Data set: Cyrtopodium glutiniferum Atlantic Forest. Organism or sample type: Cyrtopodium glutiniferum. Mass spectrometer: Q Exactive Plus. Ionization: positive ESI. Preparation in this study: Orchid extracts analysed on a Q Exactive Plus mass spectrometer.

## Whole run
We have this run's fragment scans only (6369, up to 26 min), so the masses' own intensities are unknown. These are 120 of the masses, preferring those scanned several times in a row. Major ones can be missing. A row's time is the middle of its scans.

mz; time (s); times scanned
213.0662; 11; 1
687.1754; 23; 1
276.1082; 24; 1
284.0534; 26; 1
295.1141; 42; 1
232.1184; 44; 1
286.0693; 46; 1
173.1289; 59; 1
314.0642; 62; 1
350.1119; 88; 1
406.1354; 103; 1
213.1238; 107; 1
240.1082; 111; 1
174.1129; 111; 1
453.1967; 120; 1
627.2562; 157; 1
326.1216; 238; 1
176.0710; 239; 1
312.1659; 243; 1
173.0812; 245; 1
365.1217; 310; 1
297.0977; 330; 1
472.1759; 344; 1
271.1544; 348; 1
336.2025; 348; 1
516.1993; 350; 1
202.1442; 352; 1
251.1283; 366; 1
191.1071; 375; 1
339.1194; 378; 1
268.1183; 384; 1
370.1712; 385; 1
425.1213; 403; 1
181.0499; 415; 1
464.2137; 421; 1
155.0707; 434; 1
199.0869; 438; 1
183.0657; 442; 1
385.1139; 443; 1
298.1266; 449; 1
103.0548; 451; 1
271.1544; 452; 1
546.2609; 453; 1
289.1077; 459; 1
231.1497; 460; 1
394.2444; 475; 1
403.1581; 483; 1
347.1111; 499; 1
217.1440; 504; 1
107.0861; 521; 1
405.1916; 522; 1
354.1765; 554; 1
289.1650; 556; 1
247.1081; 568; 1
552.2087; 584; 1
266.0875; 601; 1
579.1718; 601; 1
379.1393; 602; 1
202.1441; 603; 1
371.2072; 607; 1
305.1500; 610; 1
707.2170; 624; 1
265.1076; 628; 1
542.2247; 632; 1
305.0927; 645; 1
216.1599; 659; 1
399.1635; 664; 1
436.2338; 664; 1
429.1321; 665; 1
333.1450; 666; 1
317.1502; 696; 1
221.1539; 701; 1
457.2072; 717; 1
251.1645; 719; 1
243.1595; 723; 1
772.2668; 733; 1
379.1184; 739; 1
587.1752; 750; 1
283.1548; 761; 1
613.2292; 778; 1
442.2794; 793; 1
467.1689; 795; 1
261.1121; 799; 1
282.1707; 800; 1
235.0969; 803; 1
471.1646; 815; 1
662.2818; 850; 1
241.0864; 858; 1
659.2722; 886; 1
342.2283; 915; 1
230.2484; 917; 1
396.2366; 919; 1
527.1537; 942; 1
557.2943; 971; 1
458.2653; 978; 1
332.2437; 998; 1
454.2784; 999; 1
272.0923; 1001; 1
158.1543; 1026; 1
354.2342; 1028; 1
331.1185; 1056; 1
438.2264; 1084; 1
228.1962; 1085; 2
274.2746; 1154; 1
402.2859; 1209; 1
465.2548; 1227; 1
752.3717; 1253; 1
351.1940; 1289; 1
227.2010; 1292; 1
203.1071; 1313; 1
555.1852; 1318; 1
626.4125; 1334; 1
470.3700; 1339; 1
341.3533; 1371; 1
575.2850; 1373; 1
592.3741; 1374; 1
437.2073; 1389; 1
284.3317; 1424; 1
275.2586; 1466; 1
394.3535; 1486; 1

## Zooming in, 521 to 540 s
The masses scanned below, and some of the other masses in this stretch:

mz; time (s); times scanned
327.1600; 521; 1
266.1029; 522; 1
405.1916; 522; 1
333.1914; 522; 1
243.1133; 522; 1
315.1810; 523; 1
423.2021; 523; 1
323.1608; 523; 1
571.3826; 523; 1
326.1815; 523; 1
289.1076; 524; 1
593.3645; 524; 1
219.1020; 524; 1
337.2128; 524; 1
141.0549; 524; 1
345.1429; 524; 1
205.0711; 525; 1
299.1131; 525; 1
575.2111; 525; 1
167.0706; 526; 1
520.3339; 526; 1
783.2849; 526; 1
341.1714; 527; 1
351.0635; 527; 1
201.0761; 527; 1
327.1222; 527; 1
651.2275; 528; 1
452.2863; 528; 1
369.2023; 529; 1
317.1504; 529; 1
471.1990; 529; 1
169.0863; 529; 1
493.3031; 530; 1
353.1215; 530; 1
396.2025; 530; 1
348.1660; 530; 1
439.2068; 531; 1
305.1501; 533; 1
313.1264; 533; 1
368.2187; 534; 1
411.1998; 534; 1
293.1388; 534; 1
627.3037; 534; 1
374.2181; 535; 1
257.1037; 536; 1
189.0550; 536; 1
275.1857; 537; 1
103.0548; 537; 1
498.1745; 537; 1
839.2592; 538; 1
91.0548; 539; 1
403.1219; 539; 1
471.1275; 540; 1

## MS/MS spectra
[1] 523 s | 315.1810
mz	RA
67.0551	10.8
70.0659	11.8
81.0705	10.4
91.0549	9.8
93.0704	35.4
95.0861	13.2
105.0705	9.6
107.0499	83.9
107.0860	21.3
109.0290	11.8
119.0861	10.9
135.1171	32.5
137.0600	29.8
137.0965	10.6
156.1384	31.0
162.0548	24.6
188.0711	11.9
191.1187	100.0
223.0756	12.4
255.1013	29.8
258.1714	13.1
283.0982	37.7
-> Mass differences fit C6H12O6 to 135.1171. Low-mass fragments fit 137.0965 C9H13O+, 135.1171 C10H15+, 119.0861 C9H11+, 109.0290 C6H5O2+, 107.0860 C8H11+, 107.0499 C7H7O+, 105.0705 C8H9+, 95.0861 C7H11+, 93.0704 C7H9+, 91.0549 C7H7+, 81.0705 C6H9+, 70.0659 C4H8N+.

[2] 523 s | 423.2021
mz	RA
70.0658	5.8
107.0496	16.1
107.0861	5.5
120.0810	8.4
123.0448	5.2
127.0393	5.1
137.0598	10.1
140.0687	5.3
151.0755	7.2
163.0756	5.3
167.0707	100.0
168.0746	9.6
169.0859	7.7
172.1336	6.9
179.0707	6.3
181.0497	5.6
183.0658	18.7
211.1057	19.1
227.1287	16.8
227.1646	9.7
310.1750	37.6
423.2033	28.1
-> Ion formula probably C22H31O8+.
Fragment ions:
- m/z 107.0496 C7H7O+
- m/z 107.0861 C8H11+
- m/z 123.0448 C7H7O2+
- m/z 127.0393 C6H7O3+
- m/z 137.0598 C8H9O2+
- m/z 151.0755 C9H11O2+
- m/z 163.0756 C10H11O2+
- m/z 167.0707 C9H11O3+
- m/z 169.0859 C9H13O3+
- m/z 179.0707 C10H11O3+
- m/z 181.0497 C9H9O4+
- m/z 183.0658 C9H11O4+
- m/z 227.1287 C12H19O4+
- m/z 227.1646 C13H23O3+
- m/z 423.2033 C22H31O8+ precursor

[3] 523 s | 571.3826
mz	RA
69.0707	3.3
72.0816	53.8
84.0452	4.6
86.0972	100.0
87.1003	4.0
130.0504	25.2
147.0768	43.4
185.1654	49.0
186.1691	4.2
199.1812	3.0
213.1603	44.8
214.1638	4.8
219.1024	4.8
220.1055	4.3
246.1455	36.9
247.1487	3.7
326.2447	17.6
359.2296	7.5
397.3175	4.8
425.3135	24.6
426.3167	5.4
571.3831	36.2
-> Ion C27H51N6O7+, likely [M+H]+ of C27H50N6O7; structure open.
Fragment ions:
- m/z 72.0816 C4H10N+
- m/z 84.0452 C4H6NO+
- m/z 86.0972 C5H12N+
- m/z 130.0504 C5H8NO3+
- m/z 147.0768 C5H11N2O3+
- m/z 185.1654 C10H21N2O+
- m/z 213.1603 C11H21N2O2+
- m/z 219.1024 C13H15O3+
- m/z 220.1055 C6H14N5O4+
- m/z 246.1455 C10H20N3O4+
- m/z 326.2447 C17H32N3O3+
- m/z 425.3135 C22H41N4O4+
- m/z 571.3831 C27H51N6O7+ precursor

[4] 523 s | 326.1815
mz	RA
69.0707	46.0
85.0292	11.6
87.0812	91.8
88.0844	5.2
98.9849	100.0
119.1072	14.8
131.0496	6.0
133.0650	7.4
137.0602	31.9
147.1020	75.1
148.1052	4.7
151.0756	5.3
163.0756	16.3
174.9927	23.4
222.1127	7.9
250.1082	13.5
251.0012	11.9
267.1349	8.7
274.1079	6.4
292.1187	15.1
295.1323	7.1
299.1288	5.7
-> Ion C13H28NO8+, likely [M+NH4]+ of C13H24O8; structure open.
Fragment ions:
- m/z 69.0707 C5H9+
- m/z 85.0292 C4H5O2+
- m/z 87.0812 C5H11O+
- m/z 119.1072 C6H15O2+
- m/z 131.0496 C9H7O+
- m/z 133.0650 C9H9O+
- m/z 137.0602 C8H9O2+
- m/z 147.1020 C7H15O3+
- m/z 151.0756 C9H11O2+
- m/z 163.0756 C10H11O2+
- m/z 222.1127 C12H16NO3+

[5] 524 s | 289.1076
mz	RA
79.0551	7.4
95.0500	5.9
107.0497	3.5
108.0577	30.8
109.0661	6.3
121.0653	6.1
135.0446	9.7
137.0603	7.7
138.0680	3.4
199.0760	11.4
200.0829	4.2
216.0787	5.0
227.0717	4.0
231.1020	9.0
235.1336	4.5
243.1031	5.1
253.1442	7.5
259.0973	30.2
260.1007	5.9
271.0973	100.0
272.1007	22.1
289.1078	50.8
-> Ion C16H17O5+, likely [M+H]+ of C16H16O5; structure open.
Fragment ions:
- m/z 79.0551 C6H7+
- m/z 95.0500 C6H7O+
- m/z 108.0577 C7H8O+•
- m/z 109.0661 C7H9O+
- m/z 121.0653 C8H9O+
- m/z 135.0446 C8H7O2+
- m/z 137.0603 C8H9O2+
- m/z 199.0760 C13H11O2+ loss of C3H6O3
- m/z 227.0717 C14H11O3+ loss of C2H6O2
- m/z 231.1020 C14H15O3+ loss of C2H2O2
- m/z 243.1031 C15H15O3+ loss of CH2O2
- m/z 259.0973 C15H15O4+ loss of CH2O
- m/z 271.0973 C16H15O4+ loss of H2O
- m/z 289.1078 C16H17O5+ precursor

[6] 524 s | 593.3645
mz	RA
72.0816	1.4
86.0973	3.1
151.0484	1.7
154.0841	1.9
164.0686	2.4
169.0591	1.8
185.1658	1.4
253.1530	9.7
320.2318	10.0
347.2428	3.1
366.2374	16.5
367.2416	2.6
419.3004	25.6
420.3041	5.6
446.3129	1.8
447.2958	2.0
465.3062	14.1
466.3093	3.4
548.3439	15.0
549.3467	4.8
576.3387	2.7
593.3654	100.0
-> Comes out with scan 3, and the two masses fit one molecule, C27H50N6O7, as [M+H]+ there and [M+Na]+ here. So this ion is probably C27H50N6NaO7+.
Fragment ions:
- m/z 72.0816 C4H10N+
- m/z 86.0973 C5H12N+
- m/z 151.0484 C5H8N2NaO2+
- m/z 154.0841 C6H13NNaO2+
- m/z 164.0686 C7H11NNaO2+
- m/z 169.0591 C5H10N2NaO3+
- m/z 185.1658 C10H21N2O+
- m/z 253.1530 C11H22N2NaO3+
- m/z 548.3439 C26H47N5NaO6+ loss of CH3NO
- m/z 576.3387 C27H47N5NaO7+ loss of NH3
- m/z 593.3654 C27H50N6NaO7+ precursor

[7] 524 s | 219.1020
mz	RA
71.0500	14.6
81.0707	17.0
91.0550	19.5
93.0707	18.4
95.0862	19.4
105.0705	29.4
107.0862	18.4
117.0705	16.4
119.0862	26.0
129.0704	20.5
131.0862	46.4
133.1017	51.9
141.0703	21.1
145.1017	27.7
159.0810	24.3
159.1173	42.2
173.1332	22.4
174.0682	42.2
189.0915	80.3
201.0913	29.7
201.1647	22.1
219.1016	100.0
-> Composition C13H15O3+; not identified further.
Fragment ions:
- m/z 71.0500 C4H7O+
- m/z 81.0707 C6H9+
- m/z 91.0550 C7H7+
- m/z 93.0707 C7H9+
- m/z 95.0862 C7H11+
- m/z 105.0705 C8H9+
- m/z 107.0862 C8H11+
- m/z 117.0705 C9H9+
- m/z 119.0862 C9H11+
- m/z 129.0704 C10H9+ loss of C3H6O3
- m/z 131.0862 C10H11+ loss of C3H4O3
- m/z 133.1017 C10H13+ loss of C3H2O3
- m/z 141.0703 C11H9+ loss of C2H6O3
- m/z 145.1017 C11H13+ loss of C2H2O3
- m/z 159.0810 C11H11O+ loss of C2H4O2
- m/z 174.0682 C11H10O2+•
- m/z 189.0915 C12H13O2+ loss of CH2O
- m/z 201.0913 C13H13O2+ loss of H2O
- m/z 219.1016 C13H15O3+ precursor

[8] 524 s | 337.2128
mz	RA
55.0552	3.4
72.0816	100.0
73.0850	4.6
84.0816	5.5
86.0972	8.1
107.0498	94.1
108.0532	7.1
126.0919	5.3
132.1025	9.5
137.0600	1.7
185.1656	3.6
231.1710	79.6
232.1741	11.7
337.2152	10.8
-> Ion C18H29N2O4+, likely [M+H]+ of C18H28N2O4; structure open. Class: Carboxylic acids and derivatives.
Fragment ions:
- m/z 72.0816 C4H10N+
- m/z 84.0816 C5H10N+
- m/z 86.0972 C5H12N+
- m/z 107.0498 C7H7O+
- m/z 126.0919 C7H12NO+
- m/z 132.1025 C6H14NO2+
- m/z 231.1710 C11H23N2O3+
- m/z 337.2152 C18H29N2O4+ precursor

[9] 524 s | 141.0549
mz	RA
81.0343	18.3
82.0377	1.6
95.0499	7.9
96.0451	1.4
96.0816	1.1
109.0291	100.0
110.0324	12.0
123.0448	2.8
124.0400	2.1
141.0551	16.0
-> Ion C7H9O3+, likely [M+H]+ of C7H8O3; structure open. Class: Phenols.
Fragment ions:
- m/z 81.0343 C5H5O+ loss of C2H4O2
- m/z 95.0499 C6H7O+ loss of CH2O2
- m/z 109.0291 C6H5O2+ loss of CH4O
- m/z 141.0551 C7H9O3+ precursor
Structure candidates for C7H8O3 [M+H]+, most likely first:
- 0.38 3-Methoxycatechol, COc1cccc(O)c1O
- 0.22 3-hydroxy-6-methoxycyclohexa-2,4-dien-1-one, COC1C=CC(O)=CC1=O
- 0.14 2-methoxycyclohex-4-ene-1,3-dione, COC1C(=O)C=CCC1=O
- 0.09 4-hydroxy-5-methoxycyclohexa-2,4-dien-1-one, COC1=C(O)C=CC(=O)C1
- 0.04 4-Methoxybenzene-1,2-diol, COc1ccc(O)c(O)c1
- 0.13 something else

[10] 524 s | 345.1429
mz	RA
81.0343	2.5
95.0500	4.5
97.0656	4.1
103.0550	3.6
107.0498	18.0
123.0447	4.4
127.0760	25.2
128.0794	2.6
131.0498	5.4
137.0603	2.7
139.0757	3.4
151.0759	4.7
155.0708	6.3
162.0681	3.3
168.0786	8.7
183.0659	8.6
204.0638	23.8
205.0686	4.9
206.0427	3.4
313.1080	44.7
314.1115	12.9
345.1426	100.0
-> Low-mass fragments fit 155.0708 C8H11O3+, 127.0760 C7H11O2+, 123.0447 C7H7O2+, 107.0498 C7H7O+, 103.0550 C8H7+, 97.0656 C6H9O+, 95.0500 C6H7O+, 81.0343 C5H5O+.

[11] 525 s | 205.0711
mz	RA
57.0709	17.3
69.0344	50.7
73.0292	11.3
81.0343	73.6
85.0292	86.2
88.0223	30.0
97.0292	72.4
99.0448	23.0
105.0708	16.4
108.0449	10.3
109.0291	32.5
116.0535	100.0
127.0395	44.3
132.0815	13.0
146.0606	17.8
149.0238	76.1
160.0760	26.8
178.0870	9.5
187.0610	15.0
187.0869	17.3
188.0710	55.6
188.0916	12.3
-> Composition C8H13O6+; not identified further.
Fragment ions:
- m/z 57.0709 C4H9+
- m/z 69.0344 C4H5O+
- m/z 73.0292 C3H5O2+
- m/z 81.0343 C5H5O+
- m/z 85.0292 C4H5O2+
- m/z 97.0292 C5H5O2+
- m/z 99.0448 C5H7O2+
- m/z 109.0291 C6H5O2+
- m/z 127.0395 C6H7O3+ loss of C2H6O3
- m/z 187.0610 C8H11O5+ loss of H2O

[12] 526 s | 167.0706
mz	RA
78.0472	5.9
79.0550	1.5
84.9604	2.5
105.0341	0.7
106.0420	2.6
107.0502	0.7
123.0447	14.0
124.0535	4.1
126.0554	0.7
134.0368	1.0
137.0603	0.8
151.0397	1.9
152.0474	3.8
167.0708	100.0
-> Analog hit: 4-Allylpyrocatechol | C=CCc1ccc(O)c(O)c1 | [M+H]+ | delta +15.9949 | +O. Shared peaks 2, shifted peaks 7. Likely C9H10O3, observed as [M+H]+. The formula is firmer than the structure.
Fragment ions:
- m/z 79.0550 C6H7+ loss of C3H4O3
- m/z 105.0341 C7H5O+ loss of C2H6O2
- m/z 106.0420 C7H6O+•
- m/z 107.0502 C7H7O+ loss of C2H4O2
- m/z 123.0447 C7H7O2+ loss of C2H4O
- m/z 124.0535 C7H8O2+•
- m/z 151.0397 C8H7O3+ loss of CH4
- m/z 152.0474 C8H8O3+•
- m/z 167.0708 C9H11O3+ precursor

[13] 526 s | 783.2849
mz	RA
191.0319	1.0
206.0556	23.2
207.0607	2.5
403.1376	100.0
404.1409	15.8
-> Composition C38H48NaO16+; not identified further.
Fragment ions:
- m/z 206.0556 C9H11NaO4+•
- m/z 403.1376 C19H24NaO8+

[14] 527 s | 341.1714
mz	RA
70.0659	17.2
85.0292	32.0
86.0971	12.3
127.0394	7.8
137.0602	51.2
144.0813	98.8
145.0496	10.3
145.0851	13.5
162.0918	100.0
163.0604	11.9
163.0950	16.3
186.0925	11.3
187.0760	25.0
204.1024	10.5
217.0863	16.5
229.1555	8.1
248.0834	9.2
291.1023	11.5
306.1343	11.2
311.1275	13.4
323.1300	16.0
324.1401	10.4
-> Ion C16H25N2O6+, likely [M+NH4]+ of C16H21NO6; structure open.
Fragment ions:
- m/z 70.0659 C4H8N+
- m/z 85.0292 C4H5O2+
- m/z 86.0971 C5H12N+
- m/z 127.0394 C6H7O3+
- m/z 137.0602 C8H9O2+
- m/z 144.0813 C10H10N+
- m/z 145.0496 C6H9O4+
- m/z 162.0918 C10H12NO+
- m/z 163.0604 C6H11O5+
- m/z 186.0925 C12H12NO+
- m/z 187.0760 C12H11O2+
- m/z 204.1024 C12H14NO2+
- m/z 217.0863 C13H13O3+
- m/z 229.1555 C11H21N2O3+
- m/z 306.1343 C16H20NO5+ loss of H2O + NH3
Structure candidates for C16H21NO6 [M+NH4]+, most likely first:
- 0.10 OCC1OC(OCCc2c[nH]c3ccccc23)C(O)C(O)C1O
- 0.03 OCCc1cn(C2OC(CO)C(O)C(O)C2O)c2ccccc12 (in silico)
- 0.87 something else

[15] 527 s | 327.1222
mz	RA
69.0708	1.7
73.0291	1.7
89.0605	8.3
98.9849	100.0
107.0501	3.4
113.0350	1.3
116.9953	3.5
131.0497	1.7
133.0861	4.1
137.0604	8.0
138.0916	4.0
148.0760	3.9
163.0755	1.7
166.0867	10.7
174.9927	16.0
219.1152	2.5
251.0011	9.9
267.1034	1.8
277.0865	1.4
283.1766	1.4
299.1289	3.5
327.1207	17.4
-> Low-mass fragments fit 137.0604 C8H9O2+, 89.0605 C4H9O2+.

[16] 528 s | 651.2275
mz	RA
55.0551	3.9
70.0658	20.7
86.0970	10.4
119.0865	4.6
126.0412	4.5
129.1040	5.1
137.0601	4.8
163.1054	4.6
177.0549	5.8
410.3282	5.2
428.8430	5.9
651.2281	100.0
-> Low-mass fragments fit 119.0865 C9H11+, 86.0970 C5H12N+, 70.0658 C4H8N+.

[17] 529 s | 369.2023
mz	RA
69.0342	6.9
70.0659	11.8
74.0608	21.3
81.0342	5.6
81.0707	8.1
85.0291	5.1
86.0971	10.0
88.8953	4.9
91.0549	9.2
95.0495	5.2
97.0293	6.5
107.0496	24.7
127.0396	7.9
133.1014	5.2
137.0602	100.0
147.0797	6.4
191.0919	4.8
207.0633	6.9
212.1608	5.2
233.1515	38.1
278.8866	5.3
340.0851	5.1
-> Low-mass fragments fit 127.0396 C6H7O3+, 107.0496 C7H7O+, 97.0293 C5H5O2+, 95.0495 C6H7O+, 91.0549 C7H7+, 86.0971 C5H12N+, 85.0291 C4H5O2+, 81.0707 C6H9+, 81.0342 C5H5O+, 74.0608 C3H8NO+, 70.0659 C4H8N+, 69.0342 C4H5O+. Candidate ion formulas, none certain: C18H29N2O6+ 0.28.

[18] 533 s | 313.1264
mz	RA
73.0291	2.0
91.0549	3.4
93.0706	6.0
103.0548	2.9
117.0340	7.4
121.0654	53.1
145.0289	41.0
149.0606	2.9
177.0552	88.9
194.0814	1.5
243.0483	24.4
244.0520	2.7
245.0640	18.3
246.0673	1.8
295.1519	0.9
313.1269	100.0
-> Ion C13H22NaO7+, likely [M+Na]+ of C13H22O7; structure open. This ion alone may not settle the call.
Fragment ions:
- m/z 93.0706 C7H9+
- m/z 117.0340 C8H5O+
- m/z 121.0654 C8H9O+
- m/z 145.0289 C9H5O2+
- m/z 177.0552 C10H9O3+
- m/z 243.0483 C8H12NaO7+ loss of C5H10
- m/z 245.0640 C8H14NaO7+ loss of C5H8
- m/z 313.1269 C13H22NaO7+ precursor

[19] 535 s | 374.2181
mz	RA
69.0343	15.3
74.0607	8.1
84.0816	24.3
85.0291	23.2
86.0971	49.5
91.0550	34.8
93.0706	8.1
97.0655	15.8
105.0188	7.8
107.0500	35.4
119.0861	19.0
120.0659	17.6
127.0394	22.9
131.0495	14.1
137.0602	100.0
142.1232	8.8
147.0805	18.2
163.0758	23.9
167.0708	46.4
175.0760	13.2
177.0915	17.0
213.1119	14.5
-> Ion formula probably C18H32NO7+.
Fragment ions:
- m/z 69.0343 C4H5O+
- m/z 74.0607 C3H8NO+
- m/z 84.0816 C5H10N+
- m/z 85.0291 C4H5O2+
- m/z 86.0971 C5H12N+
- m/z 91.0550 C7H7+
- m/z 93.0706 C7H9+
- m/z 97.0655 C6H9O+
- m/z 105.0188 C3H5O4+
- m/z 107.0500 C7H7O+
- m/z 119.0861 C9H11+
- m/z 120.0659 C4H10NO3+
- m/z 127.0394 C6H7O3+
- m/z 131.0495 C9H7O+
- m/z 137.0602 C8H9O2+
- m/z 142.1232 C8H16NO+
- m/z 147.0805 C10H11O+
- m/z 163.0758 C10H11O2+
- m/z 167.0708 C9H11O3+
- m/z 175.0760 C11H11O2+
- m/z 177.0915 C11H13O2+

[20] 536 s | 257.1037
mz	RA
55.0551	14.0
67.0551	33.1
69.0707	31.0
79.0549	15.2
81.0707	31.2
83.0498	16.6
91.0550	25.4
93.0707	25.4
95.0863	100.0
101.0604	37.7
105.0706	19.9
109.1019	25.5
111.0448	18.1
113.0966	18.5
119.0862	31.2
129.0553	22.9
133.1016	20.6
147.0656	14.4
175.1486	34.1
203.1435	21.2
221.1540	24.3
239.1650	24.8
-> Mass differences fit C6H10O4 to 111.0448, C6H8O6 to 81.0707. Low-mass fragments fit 147.0656 C6H11O4+, 133.1016 C10H13+, 129.0553 C6H9O3+, 119.0862 C9H11+, 113.0966 C7H13O+, 111.0448 C6H7O2+, 109.1019 C8H13+, 105.0706 C8H9+, 101.0604 C5H9O2+, 95.0863 C7H11+, 93.0707 C7H9+, 91.0550 C7H7+, 83.0498 C5H7O+, 81.0707 C6H9+, 79.0549 C6H7+.

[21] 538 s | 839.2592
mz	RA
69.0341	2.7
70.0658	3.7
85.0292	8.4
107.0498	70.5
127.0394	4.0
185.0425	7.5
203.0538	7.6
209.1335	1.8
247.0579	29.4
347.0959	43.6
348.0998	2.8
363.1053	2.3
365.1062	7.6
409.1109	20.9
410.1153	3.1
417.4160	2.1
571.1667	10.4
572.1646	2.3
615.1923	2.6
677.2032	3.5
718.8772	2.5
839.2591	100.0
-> Ion C36H48NaO21+, likely [M+Na]+ of C36H48O21; structure open.
Fragment ions:
- m/z 85.0292 C4H5O2+
- m/z 107.0498 C7H7O+
- m/z 127.0394 C6H7O3+
- m/z 185.0425 C6H10NaO5+
- m/z 203.0538 C6H12NaO6+
- m/z 347.0959 C12H20NaO10+
- m/z 571.1667 C23H32NaO15+
- m/z 839.2591 C36H48NaO21+ precursor

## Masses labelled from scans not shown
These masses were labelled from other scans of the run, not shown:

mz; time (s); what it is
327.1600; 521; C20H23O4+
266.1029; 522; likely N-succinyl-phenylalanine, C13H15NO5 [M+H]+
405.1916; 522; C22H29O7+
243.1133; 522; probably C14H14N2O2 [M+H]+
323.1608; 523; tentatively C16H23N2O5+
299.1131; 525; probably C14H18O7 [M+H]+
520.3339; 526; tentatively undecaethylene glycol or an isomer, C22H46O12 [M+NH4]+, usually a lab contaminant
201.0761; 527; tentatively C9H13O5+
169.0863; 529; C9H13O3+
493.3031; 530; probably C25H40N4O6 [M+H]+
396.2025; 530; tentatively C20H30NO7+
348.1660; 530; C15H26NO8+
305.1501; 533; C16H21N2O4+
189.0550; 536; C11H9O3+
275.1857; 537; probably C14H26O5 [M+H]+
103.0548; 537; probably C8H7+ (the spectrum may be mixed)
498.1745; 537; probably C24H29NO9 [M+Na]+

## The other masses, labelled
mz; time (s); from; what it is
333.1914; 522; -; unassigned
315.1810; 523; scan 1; unassigned
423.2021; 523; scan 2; tentatively C22H31O8+
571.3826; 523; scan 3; probably C27H50N6O7 [M+H]+
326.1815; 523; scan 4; probably C13H24O8 [M+NH4]+
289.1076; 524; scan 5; probably C16H16O5 [M+H]+
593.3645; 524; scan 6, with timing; probably [M+Na]+ of the molecule that gives 571.3826 (C27H50N6O7)
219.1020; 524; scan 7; C13H15O3+
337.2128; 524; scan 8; probably C18H28N2O4 [M+H]+
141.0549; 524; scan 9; probably C7H8O3 [M+H]+
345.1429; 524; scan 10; unassigned
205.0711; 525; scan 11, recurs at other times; C8H13O6+ (perhaps background, or a peak's tail)
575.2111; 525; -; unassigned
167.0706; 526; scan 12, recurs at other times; probably C9H10O3 [M+H]+ (perhaps background, or a peak's tail)
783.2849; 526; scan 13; C38H48NaO16+
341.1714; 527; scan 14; probably C16H21NO6 [M+NH4]+
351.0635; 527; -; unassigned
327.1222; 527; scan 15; unassigned
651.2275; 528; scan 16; unassigned
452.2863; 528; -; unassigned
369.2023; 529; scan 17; unassigned
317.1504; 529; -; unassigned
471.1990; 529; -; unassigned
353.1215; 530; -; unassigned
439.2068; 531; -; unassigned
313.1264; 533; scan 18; probably C13H22O7 [M+Na]+
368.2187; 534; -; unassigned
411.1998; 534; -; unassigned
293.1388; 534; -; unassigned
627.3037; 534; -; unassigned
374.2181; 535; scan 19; tentatively C18H32NO7+
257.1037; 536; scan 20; unassigned
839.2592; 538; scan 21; probably C36H48O21 [M+Na]+
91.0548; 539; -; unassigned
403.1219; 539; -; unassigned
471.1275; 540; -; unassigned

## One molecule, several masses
- At 523 s, 2 masses probably come from one molecule, C27H50N6O7: 571.3826 [M+H]+ and 593.3645 [M+Na]+.